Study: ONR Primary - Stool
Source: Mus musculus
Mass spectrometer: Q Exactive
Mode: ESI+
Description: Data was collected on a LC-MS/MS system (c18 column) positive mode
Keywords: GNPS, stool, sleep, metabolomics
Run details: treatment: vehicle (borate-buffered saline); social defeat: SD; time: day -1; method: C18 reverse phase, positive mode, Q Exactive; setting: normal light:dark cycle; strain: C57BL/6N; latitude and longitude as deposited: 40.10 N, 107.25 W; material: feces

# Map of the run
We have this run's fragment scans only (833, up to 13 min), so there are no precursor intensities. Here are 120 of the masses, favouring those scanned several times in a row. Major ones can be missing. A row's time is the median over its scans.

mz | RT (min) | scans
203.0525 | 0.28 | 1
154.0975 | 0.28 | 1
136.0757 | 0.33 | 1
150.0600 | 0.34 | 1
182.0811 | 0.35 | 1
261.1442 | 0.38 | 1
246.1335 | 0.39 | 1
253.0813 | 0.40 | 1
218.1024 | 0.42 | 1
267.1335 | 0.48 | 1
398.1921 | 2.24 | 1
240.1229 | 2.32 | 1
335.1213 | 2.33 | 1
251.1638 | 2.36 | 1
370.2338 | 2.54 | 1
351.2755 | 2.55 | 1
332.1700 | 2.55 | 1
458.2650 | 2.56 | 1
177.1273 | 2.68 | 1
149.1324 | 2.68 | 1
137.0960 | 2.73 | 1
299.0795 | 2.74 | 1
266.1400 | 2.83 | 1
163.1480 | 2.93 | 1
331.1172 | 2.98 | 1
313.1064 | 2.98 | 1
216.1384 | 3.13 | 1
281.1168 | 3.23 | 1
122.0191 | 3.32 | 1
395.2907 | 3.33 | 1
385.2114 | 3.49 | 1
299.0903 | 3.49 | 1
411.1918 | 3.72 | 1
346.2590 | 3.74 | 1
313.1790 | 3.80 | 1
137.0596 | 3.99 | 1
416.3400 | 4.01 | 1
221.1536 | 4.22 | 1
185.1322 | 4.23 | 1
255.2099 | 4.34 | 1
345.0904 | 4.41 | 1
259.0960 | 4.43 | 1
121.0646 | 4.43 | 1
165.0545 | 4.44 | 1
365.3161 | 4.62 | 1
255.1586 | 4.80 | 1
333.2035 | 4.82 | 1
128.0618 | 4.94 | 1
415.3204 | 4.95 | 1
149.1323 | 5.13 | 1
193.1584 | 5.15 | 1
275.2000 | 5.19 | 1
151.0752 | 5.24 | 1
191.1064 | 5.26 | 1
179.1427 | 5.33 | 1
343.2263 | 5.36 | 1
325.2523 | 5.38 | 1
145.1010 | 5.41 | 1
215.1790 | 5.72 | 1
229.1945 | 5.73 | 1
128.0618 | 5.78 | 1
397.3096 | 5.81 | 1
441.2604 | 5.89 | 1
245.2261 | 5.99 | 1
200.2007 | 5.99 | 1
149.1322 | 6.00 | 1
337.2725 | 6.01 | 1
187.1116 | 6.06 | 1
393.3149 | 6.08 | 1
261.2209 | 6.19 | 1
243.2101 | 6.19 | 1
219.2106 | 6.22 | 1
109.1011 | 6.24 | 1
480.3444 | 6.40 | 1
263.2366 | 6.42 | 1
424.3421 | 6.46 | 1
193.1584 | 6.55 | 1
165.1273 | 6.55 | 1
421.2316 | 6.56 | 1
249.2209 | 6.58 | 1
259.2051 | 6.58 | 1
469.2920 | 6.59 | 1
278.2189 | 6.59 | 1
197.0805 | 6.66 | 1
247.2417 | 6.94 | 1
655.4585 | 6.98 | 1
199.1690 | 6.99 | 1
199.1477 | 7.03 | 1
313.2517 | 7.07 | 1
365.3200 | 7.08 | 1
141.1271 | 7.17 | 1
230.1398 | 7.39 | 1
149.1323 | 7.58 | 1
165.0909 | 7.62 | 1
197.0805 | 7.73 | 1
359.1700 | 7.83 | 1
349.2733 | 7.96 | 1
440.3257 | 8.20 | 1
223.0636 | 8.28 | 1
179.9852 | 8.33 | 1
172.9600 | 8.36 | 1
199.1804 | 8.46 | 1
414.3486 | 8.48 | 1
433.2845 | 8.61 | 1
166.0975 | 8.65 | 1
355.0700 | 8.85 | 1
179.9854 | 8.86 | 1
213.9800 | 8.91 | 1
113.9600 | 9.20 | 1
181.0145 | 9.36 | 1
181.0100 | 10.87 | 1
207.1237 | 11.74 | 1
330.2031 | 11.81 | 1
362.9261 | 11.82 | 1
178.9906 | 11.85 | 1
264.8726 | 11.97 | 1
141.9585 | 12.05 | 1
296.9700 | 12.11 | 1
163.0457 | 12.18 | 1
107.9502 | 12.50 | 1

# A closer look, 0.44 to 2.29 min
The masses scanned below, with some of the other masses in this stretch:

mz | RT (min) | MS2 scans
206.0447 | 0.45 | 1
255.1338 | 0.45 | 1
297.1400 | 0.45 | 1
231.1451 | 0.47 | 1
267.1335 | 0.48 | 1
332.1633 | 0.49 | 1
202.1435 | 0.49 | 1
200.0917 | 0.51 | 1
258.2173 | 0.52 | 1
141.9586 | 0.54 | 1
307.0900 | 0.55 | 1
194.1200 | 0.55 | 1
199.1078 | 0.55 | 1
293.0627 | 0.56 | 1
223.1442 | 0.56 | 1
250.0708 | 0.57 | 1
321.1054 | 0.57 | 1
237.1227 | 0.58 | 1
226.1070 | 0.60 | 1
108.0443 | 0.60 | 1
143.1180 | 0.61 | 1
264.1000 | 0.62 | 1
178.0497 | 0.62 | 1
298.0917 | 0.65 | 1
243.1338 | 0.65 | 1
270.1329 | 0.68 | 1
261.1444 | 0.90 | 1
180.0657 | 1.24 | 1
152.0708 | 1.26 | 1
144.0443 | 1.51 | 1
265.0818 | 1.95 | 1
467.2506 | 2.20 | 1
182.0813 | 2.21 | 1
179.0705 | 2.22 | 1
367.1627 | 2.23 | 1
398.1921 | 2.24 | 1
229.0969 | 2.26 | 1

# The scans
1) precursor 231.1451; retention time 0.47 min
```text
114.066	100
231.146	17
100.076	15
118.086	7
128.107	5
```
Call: C9H19N4O3+; most likely C9H18N4O3 as [M+H]+. No structure assigned. Confidence 0.97. Class: Carboxylic acids and derivatives.
Assigned peaks: 100.076 C5H10NO+ | 114.066 C4H8N3O+ | 118.086 C5H12NO2+ | 128.107 C7H14NO+ | 231.146 C9H19N4O3+ (precursor)

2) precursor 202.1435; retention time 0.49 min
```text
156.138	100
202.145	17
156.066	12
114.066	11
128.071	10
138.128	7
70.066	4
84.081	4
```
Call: C10H20NO3+; most likely C10H19NO3 as [M+H]+. No structure assigned. Confidence 0.94. Class: Carboxylic acids and derivatives.
Structure candidates for C10H19NO3 [M+H]+, most likely first: CC(=O)C(C)NC(CC(C)C)C(=O)O (in silico): 0.08 | CCC(C)C(NC(C)C(C)=O)C(=O)O (in silico): 0.07 | other: 0.85
Assigned peaks: 70.066 C4H8N+ | 84.081 C5H10N+ | 128.071 C6H10NO2+ | 138.128 C9H16N+ | 156.138 C9H18NO+ | 202.145 C10H20NO3+ (precursor)

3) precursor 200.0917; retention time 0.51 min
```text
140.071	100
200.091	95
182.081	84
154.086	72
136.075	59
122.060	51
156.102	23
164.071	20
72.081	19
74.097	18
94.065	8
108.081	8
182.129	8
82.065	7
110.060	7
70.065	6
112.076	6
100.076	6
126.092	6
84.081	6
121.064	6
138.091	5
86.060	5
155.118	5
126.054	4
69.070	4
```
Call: Ion formula C9H14NO4+; adduct and structure open. Confidence 1.00.
Assigned peaks: 69.070 C5H9+ | 70.065 C4H8N+ | 72.081 C4H10N+ | 82.065 C5H8N+ | 84.081 C5H10N+ | 86.060 C4H8NO+ | 94.065 C6H8N+ | 100.076 C5H10NO+ | 108.081 C7H10N+ | 110.060 C6H8NO+ | 112.076 C6H10NO+ | 121.064 C8H9O+ | 122.060 C7H8NO+ | 126.092 C7H12NO+ | 136.075 C8H10NO+ | 138.091 C8H12NO+ | 140.071 C7H10NO2+ | 154.086 C8H12NO2+ | 156.102 C8H14NO2+ | 164.071 C9H10NO2+ | 182.081 C9H12NO3+ | 200.091 C9H14NO4+ (precursor)

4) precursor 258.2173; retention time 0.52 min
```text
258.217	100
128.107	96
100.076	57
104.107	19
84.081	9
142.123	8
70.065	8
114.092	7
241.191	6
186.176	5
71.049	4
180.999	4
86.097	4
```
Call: C13H28N3O2+; most likely C13H27N3O2 as [M+H]+. No structure assigned. Confidence 0.85.
Structure candidates for C13H27N3O2 [M+H]+, most likely first: CCCC(=O)NCCCCNCCCNC(C)=O (in silico): 0.12 | CCCC(=O)NCCCNCCCCNC(C)=O (in silico): 0.07 | other: 0.81
Assigned peaks: 70.065 C4H8N+ | 71.049 C4H7O+ | 84.081 C5H10N+ | 86.097 C5H12N+ | 100.076 C5H10NO+ | 104.107 C5H14NO+ | 114.092 C6H12NO+ | 128.107 C7H14NO+ | 142.123 C8H16NO+ | 241.191 C13H25N2O2+ | 258.217 C13H28N3O2+ (precursor)

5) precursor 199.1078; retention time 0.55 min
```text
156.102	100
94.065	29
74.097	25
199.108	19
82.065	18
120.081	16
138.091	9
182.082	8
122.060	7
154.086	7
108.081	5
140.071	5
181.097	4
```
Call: Ion formula C9H15N2O3+; adduct and structure open. Confidence 0.99.
Assigned peaks: 74.097 C4H12N+ | 82.065 C5H8N+ | 94.065 C6H8N+ | 108.081 C7H10N+ | 120.081 C8H10N+ | 122.060 C7H8NO+ | 138.091 C8H12NO+ | 140.071 C7H10NO2+ | 154.086 C8H12NO2+ | 156.102 C8H14NO2+ | 181.097 C9H13N2O2+ | 182.082 C9H12NO3+ | 199.108 C9H15N2O3+ (precursor)

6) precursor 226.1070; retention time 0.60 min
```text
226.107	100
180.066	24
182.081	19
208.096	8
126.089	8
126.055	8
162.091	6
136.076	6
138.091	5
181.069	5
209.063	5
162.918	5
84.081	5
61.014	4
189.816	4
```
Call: Ion formula C11H16NO4+; adduct and structure open. Confidence 0.94.
Structure candidates for C11H15NO4 [M+H]+, most likely first: CCOC(=O)c1[nH]c(C(=O)O)c(CC)c1C: 0.13 | other: 0.87
Assigned peaks: 84.081 C5H10N+ | 126.055 C6H8NO2+ | 136.076 C8H10NO+ | 138.091 C8H12NO+ | 162.091 C10H12NO+ | 180.066 C9H10NO3+ | 182.081 C9H12NO3+ | 208.096 C11H14NO3+ | 226.107 C11H16NO4+ (precursor)

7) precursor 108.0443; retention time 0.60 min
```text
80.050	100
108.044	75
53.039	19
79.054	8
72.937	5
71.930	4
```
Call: Ion formula C6H6NO+; adduct and structure open. Confidence 1.00.
Assigned peaks: 53.039 C4H5+ | 80.050 C5H6N+ | 108.044 C6H6NO+ (precursor)

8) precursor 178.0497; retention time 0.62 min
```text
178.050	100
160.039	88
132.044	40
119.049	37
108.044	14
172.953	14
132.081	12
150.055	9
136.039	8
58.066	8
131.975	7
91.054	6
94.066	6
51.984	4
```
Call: Ion formula C9H8NO3+; adduct and structure open. Confidence 1.00.
Assigned peaks: 91.054 C7H7+ | 94.066 C6H8N+ | 108.044 C6H6NO+ | 119.049 C8H7O+ | 132.044 C8H6NO+ | 136.039 C7H6NO2+ | 150.055 C8H8NO2+ | 160.039 C9H6NO2+ | 178.050 C9H8NO3+ (precursor)

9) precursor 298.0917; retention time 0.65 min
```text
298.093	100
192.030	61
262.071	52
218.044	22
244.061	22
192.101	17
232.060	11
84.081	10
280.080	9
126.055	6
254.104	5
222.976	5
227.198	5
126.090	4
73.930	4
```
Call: C13H16NO7+; most likely C13H15NO7 as [M+H]+. No structure assigned. Confidence 0.85.
Assigned peaks: 84.081 C5H10N+ | 126.055 C6H8NO2+ | 192.030 C9H6NO4+ | 218.044 C11H8NO4+ | 232.060 C12H10NO4+ | 244.061 C13H10NO4+ | 262.071 C13H12NO5+ | 298.093 C13H16NO7+ (precursor)

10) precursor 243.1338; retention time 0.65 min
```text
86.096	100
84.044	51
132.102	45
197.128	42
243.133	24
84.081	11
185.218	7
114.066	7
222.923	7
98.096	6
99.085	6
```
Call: Ion formula C11H19N2O4+; adduct and structure open. Confidence 1.00. Class: Carboxylic acids and derivatives.
Assigned peaks: 84.044 C4H6NO+ | 84.081 C5H10N+ | 86.096 C5H12N+ | 98.096 C6H12N+ | 132.102 C6H14NO2+ | 197.128 C10H17N2O2+ | 243.133 C11H19N2O4+ (precursor)

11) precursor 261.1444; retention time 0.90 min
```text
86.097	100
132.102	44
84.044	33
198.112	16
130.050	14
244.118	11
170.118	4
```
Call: Level 2: gamma-Glutamylleucine | C11H20N2O5 | [M+H]+ | C(C)(C)CC(N=C(O)CCC(N)C(=O)O)C(=O)O Regioisomers cannot be ruled out by MS2.
Assigned peaks: 84.044 C4H6NO+ | 86.097 C5H12N+ | 130.050 C5H8NO3+ | 132.102 C6H14NO2+ | 170.118 C9H16NO2+ | 198.112 C10H16NO3+ | 244.118 C11H18NO5+

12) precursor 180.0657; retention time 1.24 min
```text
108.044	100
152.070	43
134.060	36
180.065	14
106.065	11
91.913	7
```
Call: Ion formula C9H10NO3+; adduct and structure open. Confidence 1.00.
Structure candidates, most likely first: 2-[2-formyl-5-(hydroxymethyl)pyrrol-1-yl]propanoic acid, CC(C(=O)O)n1c(C=O)ccc1CO as [M+H-H2O]+ (in silico): 0.17 | CC1C(=O)OCc2ccc(C=O)n21 as [M+H]+: 0.04 | other: 0.79
Assigned peaks: 106.065 C7H8N+ | 108.044 C6H6NO+ | 134.060 C8H8NO+ | 152.070 C8H10NO2+ | 180.065 C9H10NO3+ (precursor)

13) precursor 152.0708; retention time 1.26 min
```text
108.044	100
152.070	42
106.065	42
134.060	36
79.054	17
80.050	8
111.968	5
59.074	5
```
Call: Ion formula C8H10NO2+; adduct and structure open. Possibly formed in the source. Confidence 1.00.
Assigned peaks: 79.054 C6H7+ | 80.050 C5H6N+ | 106.065 C7H8N+ | 108.044 C6H6NO+ | 134.060 C8H8NO+ | 152.070 C8H10NO2+ (precursor)

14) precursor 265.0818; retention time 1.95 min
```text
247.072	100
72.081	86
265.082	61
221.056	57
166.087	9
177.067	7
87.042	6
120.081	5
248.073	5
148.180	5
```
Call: Best ion formula, uncertain: C12H13N2O5+. Confidence 0.64.
Assigned peaks: 120.081 C8H10N+ | 166.087 C9H12NO2+ | 177.067 C9H9N2O2+ | 221.056 C10H9N2O4+ | 247.072 C12H11N2O4+ | 265.082 C12H13N2O5+ (precursor)

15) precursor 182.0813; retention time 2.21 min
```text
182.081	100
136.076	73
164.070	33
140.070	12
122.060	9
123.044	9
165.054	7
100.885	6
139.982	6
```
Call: C9H12NO3+; most likely C9H11NO3 as [M+H]+. No structure assigned. Confidence 0.92.
Assigned peaks: 122.060 C7H8NO+ | 123.044 C7H7O2+ | 136.076 C8H10NO+ | 140.070 C7H10NO2+ | 164.070 C9H10NO2+ | 165.054 C9H9O3+ | 182.081 C9H12NO3+ (precursor)

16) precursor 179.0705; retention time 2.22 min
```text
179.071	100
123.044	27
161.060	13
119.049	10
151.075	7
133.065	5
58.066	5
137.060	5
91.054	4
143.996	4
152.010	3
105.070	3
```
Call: C10H11O3+; most likely C10H10O3 as [M+H]+. No structure assigned. Confidence 0.93.
Structure candidates for C10H10O3 [M+H]+, most likely first: 5,6-dihydroxy-2-methyl-2,3-dihydroinden-1-one, CC1Cc2cc(O)c(O)cc2C1=O: 0.17 | 3-(3,4-dihydroxyphenyl)-2-methylprop-2-enal, CC(C=O)=Cc1ccc(O)c(O)c1: 0.04 | 6,7-dihydroxy-3,4-dihydro-2H-naphthalen-1-one, O=C1CCCc2cc(O)c(O)cc21: 0.03 | other: 0.76
Assigned peaks: 91.054 C7H7+ | 105.070 C8H9+ | 119.049 C8H7O+ | 123.044 C7H7O2+ | 133.065 C9H9O+ | 137.060 C8H9O2+ | 151.075 C9H11O2+ | 161.060 C10H9O2+ | 179.071 C10H11O3+ (precursor)

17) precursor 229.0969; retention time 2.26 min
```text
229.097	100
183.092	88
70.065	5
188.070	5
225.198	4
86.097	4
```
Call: Best ion formula, uncertain: C13H13N2O2+. Confidence 0.76.
Structure candidates for C13H12N2O2 [M+H]+, most likely first: CC1=NC(C(=O)O)Cc2c1[nH]c1ccccc21: 0.32 | other: 0.68
Assigned peaks: 70.065 C4H8N+ | 183.092 C12H11N2+ | 188.070 C11H10NO2+ | 229.097 C13H13N2O2+ (precursor)

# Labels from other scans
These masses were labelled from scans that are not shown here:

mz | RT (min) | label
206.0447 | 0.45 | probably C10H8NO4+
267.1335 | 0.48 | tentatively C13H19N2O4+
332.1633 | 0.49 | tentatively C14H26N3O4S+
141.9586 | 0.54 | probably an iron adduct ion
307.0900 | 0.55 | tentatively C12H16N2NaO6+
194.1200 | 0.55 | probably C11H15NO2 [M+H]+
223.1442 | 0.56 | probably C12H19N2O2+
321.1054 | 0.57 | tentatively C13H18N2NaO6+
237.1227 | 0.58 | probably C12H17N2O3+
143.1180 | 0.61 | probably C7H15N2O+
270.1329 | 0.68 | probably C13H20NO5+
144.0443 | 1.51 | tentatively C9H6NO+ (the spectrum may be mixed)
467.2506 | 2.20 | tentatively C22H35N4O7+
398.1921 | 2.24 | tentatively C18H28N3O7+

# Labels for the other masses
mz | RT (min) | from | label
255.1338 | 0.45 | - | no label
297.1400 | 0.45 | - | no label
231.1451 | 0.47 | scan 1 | probably C9H18N4O3 [M+H]+
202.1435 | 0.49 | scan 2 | probably C10H19NO3 [M+H]+
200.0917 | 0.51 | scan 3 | C9H14NO4+
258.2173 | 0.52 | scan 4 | probably C13H27N3O2 [M+H]+
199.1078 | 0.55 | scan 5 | C9H15N2O3+
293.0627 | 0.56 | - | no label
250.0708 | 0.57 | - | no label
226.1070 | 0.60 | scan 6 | C11H16NO4+
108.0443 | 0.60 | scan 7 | C6H6NO+
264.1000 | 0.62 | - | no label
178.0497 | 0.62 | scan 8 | C9H8NO3+
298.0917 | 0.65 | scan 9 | probably C13H15NO7 [M+H]+
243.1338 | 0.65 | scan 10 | C11H19N2O4+
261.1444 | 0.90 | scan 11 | putatively gamma-Glutamylleucine or an isomer, C11H20N2O5 [M+H]+
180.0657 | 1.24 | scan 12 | C9H10NO3+
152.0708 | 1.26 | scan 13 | C8H10NO2+
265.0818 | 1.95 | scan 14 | tentatively C12H13N2O5+
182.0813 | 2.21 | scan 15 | probably C9H11NO3 [M+H]+
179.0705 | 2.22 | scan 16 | probably C10H10O3 [M+H]+
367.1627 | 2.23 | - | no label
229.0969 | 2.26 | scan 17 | tentatively C13H13N2O2+